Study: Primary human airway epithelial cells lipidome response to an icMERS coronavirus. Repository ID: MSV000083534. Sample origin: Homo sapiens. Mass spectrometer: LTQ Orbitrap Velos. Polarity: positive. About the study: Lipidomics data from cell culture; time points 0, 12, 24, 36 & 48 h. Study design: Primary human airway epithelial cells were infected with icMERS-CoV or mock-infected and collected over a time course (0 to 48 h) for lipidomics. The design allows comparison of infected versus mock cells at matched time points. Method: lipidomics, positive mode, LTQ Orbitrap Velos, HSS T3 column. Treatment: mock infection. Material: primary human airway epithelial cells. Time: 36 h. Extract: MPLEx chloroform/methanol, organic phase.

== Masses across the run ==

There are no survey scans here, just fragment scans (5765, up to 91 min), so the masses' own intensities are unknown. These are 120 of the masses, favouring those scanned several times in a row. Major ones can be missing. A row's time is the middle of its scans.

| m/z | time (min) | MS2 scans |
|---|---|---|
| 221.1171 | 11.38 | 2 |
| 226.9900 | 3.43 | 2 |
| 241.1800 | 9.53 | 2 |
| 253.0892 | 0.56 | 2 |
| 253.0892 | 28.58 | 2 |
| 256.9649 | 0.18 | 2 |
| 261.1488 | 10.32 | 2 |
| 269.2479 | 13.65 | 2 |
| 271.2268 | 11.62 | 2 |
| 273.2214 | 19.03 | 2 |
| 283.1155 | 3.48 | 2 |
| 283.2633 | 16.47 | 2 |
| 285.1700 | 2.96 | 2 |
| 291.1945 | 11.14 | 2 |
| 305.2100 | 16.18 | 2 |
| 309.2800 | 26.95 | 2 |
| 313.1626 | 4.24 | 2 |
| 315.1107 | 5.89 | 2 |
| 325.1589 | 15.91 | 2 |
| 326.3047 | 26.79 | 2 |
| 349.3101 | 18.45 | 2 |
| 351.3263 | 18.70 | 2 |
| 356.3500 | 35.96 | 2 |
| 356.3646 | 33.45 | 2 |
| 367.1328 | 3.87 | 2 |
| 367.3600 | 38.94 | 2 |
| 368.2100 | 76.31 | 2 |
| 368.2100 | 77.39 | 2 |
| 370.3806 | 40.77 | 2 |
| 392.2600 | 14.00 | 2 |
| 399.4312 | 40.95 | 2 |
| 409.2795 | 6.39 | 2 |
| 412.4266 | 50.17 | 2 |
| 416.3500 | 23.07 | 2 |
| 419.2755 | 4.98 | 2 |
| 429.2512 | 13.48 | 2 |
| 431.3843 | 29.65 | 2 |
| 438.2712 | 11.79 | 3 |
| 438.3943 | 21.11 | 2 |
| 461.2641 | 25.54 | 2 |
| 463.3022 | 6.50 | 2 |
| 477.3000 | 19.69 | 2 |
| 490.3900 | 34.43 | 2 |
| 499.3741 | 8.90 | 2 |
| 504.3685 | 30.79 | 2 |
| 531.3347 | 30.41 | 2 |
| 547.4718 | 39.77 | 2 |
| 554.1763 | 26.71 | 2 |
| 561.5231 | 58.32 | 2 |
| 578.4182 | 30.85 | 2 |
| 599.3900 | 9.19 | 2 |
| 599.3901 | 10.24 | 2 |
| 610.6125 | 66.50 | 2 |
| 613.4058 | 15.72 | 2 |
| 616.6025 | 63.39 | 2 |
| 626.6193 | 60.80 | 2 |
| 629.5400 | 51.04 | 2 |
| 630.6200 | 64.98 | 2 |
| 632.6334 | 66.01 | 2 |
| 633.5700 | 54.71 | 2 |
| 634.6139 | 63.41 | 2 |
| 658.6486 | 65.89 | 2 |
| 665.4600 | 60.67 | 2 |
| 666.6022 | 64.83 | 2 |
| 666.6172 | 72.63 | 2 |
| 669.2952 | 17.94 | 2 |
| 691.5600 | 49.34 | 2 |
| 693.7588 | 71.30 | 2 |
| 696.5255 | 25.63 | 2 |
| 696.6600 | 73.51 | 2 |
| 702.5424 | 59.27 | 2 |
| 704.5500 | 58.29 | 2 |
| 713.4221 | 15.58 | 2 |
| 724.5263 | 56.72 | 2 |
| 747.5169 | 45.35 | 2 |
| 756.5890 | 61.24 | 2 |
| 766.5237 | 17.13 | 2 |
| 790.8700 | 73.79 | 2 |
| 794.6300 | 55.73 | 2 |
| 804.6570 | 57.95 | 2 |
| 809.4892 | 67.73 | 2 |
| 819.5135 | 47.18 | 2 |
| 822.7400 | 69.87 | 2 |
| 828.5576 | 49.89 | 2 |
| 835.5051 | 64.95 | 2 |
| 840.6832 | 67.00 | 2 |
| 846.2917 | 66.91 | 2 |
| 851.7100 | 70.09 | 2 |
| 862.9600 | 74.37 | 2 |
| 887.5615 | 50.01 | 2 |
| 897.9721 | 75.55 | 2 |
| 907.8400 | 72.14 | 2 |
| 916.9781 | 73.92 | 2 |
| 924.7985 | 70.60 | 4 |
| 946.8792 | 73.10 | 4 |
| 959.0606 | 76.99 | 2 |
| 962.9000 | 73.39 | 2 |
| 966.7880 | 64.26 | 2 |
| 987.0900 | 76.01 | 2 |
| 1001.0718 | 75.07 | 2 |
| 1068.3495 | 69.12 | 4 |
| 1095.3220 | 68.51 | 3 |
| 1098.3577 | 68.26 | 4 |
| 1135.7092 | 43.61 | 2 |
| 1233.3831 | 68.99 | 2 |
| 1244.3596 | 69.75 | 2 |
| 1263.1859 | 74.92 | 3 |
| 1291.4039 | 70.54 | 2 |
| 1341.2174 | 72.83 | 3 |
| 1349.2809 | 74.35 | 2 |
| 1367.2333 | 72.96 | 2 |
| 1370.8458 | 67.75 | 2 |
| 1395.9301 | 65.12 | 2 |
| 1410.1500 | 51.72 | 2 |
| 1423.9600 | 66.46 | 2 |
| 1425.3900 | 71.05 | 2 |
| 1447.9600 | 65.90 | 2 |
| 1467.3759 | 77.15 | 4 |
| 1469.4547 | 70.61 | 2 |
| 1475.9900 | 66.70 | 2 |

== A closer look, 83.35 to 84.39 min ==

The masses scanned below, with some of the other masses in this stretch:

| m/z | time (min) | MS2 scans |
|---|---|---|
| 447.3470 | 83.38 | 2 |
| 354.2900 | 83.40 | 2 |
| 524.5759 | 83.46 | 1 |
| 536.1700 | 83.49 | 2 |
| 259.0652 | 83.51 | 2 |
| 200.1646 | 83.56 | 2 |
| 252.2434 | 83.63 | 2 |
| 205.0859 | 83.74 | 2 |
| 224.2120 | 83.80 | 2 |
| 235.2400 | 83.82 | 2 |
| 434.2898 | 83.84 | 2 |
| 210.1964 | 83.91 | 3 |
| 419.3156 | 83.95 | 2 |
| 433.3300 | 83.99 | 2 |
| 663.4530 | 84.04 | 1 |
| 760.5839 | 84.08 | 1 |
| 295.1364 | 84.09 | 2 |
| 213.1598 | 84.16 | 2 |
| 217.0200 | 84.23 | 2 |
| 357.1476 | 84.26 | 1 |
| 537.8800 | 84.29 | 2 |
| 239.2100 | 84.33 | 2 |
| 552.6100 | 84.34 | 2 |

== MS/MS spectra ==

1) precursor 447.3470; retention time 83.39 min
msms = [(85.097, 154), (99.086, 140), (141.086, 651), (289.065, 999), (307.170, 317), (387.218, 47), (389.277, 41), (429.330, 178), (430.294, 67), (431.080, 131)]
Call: Ion formula probably C28H47O4+. A better scan would help confirm this. Much of the strong signal is not assigned to this ion.

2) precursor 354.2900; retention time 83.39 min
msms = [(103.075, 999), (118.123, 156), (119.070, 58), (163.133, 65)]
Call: By mass alone: 119.070 C5H11O3+, 118.123 C6H16NO+. No confident formula. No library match.

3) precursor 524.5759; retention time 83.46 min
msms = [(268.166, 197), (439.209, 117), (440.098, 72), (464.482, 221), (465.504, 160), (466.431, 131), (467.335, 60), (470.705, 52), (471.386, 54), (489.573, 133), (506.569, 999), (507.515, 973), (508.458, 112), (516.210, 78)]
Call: Ion formula probably C35H74NO+.

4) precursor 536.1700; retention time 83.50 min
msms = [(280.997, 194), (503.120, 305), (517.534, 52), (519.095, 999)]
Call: Likely siloxane background ion. A better scan would help confirm this.

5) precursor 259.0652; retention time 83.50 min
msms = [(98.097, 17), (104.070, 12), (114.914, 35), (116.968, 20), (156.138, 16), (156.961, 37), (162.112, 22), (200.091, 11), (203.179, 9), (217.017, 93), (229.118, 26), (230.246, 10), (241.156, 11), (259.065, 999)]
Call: Losses from the precursor: C3H6 to 217.017. By mass alone: 104.070 C4H10NO2+. No confident formula. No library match.

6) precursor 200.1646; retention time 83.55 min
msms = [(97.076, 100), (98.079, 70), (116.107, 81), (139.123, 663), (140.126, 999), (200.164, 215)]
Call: By mass alone: 139.123 C8H15N2+. No confident formula. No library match.

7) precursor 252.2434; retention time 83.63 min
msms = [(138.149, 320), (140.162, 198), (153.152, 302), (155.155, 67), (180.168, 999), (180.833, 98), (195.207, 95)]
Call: Composition C15H30N3+; not identified further. A better scan would help confirm this. Much of the strong signal is not assigned to this ion.

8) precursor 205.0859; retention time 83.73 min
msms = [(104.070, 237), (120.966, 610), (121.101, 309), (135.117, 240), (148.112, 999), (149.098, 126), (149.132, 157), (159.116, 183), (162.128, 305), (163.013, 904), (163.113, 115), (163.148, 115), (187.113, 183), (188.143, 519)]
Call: Ion formula probably C12H13O3+. This spectrum alone may not be enough to confirm it.

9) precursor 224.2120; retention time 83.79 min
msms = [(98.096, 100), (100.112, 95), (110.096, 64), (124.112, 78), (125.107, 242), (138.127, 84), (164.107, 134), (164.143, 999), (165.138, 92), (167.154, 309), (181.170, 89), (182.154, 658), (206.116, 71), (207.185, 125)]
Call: C13H26N3+; most likely C13H25N3 as [M+H]+. No structure assigned.
Candidates for C13H25N3 [M+H]+, with the chance of each:
CC(C)C1N2CC3(C)CN1CC(C)(C2)C3N: 11%
something else: 89%
Peaks:
98.096: C6H12N+
100.112: C6H14N+
110.096: C7H12N+
124.112: C8H14N+
125.107: C7H13N2+ loss of C6H13N
138.127: C9H16N+ loss of C4H10N2
164.143: C11H18N+ loss of C2H8N2
165.138: C10H17N2+ loss of C3H9N
167.154: C10H19N2+ loss of C3H7N
181.170: C11H21N2+ loss of C2H5N
207.185: C13H23N2+ loss of NH3

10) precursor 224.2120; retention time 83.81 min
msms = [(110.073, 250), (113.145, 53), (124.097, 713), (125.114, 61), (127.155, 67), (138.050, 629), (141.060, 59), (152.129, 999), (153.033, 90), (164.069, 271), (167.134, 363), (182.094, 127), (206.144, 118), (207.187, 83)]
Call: Composition C13H26N3+; not identified further. A better scan would help confirm this. Much of the strong signal is not assigned to this ion.

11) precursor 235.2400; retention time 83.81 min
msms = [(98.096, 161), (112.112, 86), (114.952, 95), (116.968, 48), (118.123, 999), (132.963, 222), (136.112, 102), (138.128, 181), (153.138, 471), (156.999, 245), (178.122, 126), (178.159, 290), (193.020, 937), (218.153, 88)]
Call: The ion at 118.123 would be the monomer if this is a proton-bound dimer. No confident formula. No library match.

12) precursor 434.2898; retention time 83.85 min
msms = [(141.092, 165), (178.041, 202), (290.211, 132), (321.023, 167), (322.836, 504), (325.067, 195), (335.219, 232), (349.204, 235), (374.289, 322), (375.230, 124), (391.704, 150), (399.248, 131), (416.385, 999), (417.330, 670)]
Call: Ion formula probably C25H40NO5+.

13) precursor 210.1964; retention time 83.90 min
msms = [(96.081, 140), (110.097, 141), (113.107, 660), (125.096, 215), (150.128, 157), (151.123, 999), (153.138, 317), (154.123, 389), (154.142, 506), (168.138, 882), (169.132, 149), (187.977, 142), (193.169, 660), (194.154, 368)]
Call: C12H24N3+; most likely C12H23N3 as [M+H]+. No structure assigned. A better scan would help confirm this.
Peaks:
96.081: C6H10N+
110.097: C7H12N+
113.107: C6H13N2+ loss of C6H11N
150.128: C10H16N+ loss of C2H8N2
151.123: C9H15N2+ loss of C3H9N
153.138: C9H17N2+ loss of C3H7N
193.169: C12H21N2+ loss of NH3

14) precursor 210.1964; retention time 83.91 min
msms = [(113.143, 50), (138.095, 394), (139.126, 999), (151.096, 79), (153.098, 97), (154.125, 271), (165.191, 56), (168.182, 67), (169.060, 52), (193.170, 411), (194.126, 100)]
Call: Composition C12H24N3+; not identified further. A better scan would help confirm this. Much of the strong signal is not assigned to this ion.

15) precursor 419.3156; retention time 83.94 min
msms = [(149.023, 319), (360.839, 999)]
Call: Ion formula probably C26H43O4+. A better scan would help confirm this. Much of the strong signal is not assigned to this ion.

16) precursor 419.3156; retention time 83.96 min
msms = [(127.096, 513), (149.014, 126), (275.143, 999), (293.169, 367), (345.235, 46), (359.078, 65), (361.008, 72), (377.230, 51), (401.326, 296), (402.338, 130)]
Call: Ion formula probably C26H43O4+. A better scan would help confirm this. Much of the strong signal is not assigned to this ion.

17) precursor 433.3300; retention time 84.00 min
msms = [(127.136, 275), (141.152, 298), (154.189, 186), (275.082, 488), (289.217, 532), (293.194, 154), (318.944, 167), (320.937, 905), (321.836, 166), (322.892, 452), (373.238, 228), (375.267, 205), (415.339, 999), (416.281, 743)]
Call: Ion formula probably C27H45O4+. Much of the strong signal is not assigned to this ion.

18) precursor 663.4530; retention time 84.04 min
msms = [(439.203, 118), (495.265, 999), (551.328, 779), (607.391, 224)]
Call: [M+H]+ of C42H63O4P, probably Tris(2,4-di-tert-butylphenyl)phosphate, CC(C)(C)c1ccc(OP(=O)(Oc2ccc(C(C)(C)C)cc2C(C)(C)C)Oc2ccc(C(C)(C)C)cc2C(C)(C)C)c(C(C)(C)C)c1. Likely class: Organic phosphoric acids and derivatives.
Candidates for C42H63O4P [M+H]+, with the chance of each:
Tris(2,4-di-tert-butylphenyl)phosphate, CC(C)(C)c1ccc(OP(=O)(Oc2ccc(C(C)(C)C)cc2C(C)(C)C)Oc2ccc(C(C)(C)C)cc2C(C)(C)C)c(C(C)(C)C)c1: 80%
tris(3,5-ditert-butylphenyl) phosphate, CC(C)(C)c1cc(OP(=O)(Oc2cc(C(C)(C)C)cc(C(C)(C)C)c2)Oc2cc(C(C)(C)C)cc(C(C)(C)C)c2)cc(C(C)(C)C)c1: 4%
something else: 16%
Peaks:
439.203: C26H32O4P+
495.265: C30H40O4P+
551.328: C34H48O4P+
607.391: C38H56O4P+ loss of C4H8

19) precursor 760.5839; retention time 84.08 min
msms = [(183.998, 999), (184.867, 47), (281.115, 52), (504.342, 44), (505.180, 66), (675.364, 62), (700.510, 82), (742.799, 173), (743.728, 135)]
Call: Ion formula probably C42H83NO8P+. A better scan would help confirm this.

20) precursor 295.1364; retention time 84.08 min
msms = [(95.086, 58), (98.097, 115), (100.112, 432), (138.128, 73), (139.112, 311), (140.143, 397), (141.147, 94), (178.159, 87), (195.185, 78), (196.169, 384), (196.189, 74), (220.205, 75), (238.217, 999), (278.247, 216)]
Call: By mass alone: 100.112 C6H14N+, 98.097 C6H12N+, 95.086 C7H11+. No confident formula. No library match.

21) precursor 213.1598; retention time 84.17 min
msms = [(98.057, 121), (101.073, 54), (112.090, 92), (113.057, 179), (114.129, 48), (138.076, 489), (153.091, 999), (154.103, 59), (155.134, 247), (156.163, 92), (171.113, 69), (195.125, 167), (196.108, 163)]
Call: Composition C11H21N2O2+; not identified further. A better scan would help confirm this. Much of the strong signal is not assigned to this ion.

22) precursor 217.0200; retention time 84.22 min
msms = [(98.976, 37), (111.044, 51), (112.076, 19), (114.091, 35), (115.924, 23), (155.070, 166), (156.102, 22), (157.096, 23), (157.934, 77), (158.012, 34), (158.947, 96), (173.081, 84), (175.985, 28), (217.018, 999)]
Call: No confident formula. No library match.

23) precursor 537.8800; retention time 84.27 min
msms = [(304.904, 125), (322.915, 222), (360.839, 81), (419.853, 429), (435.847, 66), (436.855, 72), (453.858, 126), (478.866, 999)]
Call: Likely inorganic or metal-containing ion.

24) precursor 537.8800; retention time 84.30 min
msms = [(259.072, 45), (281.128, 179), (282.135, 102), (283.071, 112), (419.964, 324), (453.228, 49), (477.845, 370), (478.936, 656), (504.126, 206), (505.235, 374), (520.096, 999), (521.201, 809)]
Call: Likely inorganic or metal-containing ion. A better scan would help confirm this.

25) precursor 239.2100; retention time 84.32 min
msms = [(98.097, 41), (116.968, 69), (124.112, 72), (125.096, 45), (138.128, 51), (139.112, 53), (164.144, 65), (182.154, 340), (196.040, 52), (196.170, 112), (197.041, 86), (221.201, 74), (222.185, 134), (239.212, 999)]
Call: C14H27N2O+; most likely C14H26N2O as [M+H]+. No structure assigned.
Peaks:
98.097: C6H12N+
124.112: C8H14N+
125.096: C8H13O+
138.128: C9H16N+
139.112: C9H15O+
164.144: C11H18N+ loss of C3H9NO
182.154: C11H20NO+ loss of C3H7N
196.170: C12H22NO+ loss of C2H5N
221.201: C14H25N2+ loss of H2O
222.185: C14H24NO+ loss of NH3
239.212: precursor

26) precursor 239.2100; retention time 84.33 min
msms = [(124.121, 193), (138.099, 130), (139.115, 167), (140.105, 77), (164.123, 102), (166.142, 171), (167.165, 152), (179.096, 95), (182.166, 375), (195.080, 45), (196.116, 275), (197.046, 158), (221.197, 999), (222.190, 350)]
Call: Composition C14H27N2O+; not identified further. A better scan would help confirm this. Much of the strong signal is not assigned to this ion.

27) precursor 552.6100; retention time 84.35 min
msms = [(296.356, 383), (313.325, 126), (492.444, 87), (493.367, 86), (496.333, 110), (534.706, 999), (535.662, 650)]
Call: Likely inorganic or metal-containing ion.

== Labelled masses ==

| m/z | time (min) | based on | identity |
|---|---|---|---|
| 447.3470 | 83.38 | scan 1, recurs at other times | tentatively C28H47O4+ (the spectrum may be mixed) (perhaps background, or a peak's tail) |
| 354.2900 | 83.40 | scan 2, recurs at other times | unlabelled (perhaps background, or a peak's tail) |
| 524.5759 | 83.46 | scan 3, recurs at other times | tentatively C35H74NO+ (perhaps background, or a peak's tail) |
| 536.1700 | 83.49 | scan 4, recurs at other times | probably a siloxane background ion (perhaps background, or a peak's tail) |
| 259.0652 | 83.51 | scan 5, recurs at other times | unlabelled (perhaps background, or a peak's tail) |
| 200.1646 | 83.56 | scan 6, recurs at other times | unlabelled (perhaps background, or a peak's tail) |
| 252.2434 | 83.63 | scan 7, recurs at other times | probably C15H30N3+ (the spectrum may be mixed) (perhaps background, or a peak's tail) |
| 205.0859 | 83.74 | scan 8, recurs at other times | tentatively C12H13O3+ (perhaps background, or a peak's tail) |
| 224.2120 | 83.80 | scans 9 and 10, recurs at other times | probably C13H25N3 [M+H]+ (perhaps background, or a peak's tail) |
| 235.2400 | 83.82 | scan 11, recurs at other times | unlabelled (perhaps background, or a peak's tail) |
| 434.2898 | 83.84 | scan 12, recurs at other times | tentatively C25H40NO5+ (perhaps background, or a peak's tail) |
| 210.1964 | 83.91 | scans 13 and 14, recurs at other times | probably C12H23N3 [M+H]+ (perhaps background, or a peak's tail) |
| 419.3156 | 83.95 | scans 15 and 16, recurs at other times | tentatively C26H43O4+ (the spectrum may be mixed) (perhaps background, or a peak's tail) |
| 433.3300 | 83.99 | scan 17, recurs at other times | tentatively C27H45O4+ (the spectrum may be mixed) (perhaps background, or a peak's tail) |
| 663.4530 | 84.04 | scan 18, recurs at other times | likely Tris(2,4-di-tert-butylphenyl)phosphate, C42H63O4P [M+H]+, usually a lab contaminant (perhaps background, or a peak's tail) |
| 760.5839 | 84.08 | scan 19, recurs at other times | tentatively C42H83NO8P+ (perhaps background, or a peak's tail) |
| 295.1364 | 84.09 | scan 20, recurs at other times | unlabelled (perhaps background, or a peak's tail) |
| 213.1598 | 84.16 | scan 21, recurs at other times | probably C11H21N2O2+ (the spectrum may be mixed) (perhaps background, or a peak's tail) |
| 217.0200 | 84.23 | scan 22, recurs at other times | unlabelled (perhaps background, or a peak's tail) |
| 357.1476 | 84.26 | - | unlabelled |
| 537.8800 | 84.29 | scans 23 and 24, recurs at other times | probably an inorganic or metal-containing ion (perhaps background, or a peak's tail) |
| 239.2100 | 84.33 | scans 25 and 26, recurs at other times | probably C14H26N2O [M+H]+ (perhaps background, or a peak's tail) |
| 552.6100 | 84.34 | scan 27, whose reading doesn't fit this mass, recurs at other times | unlabelled (perhaps background, or a peak's tail) |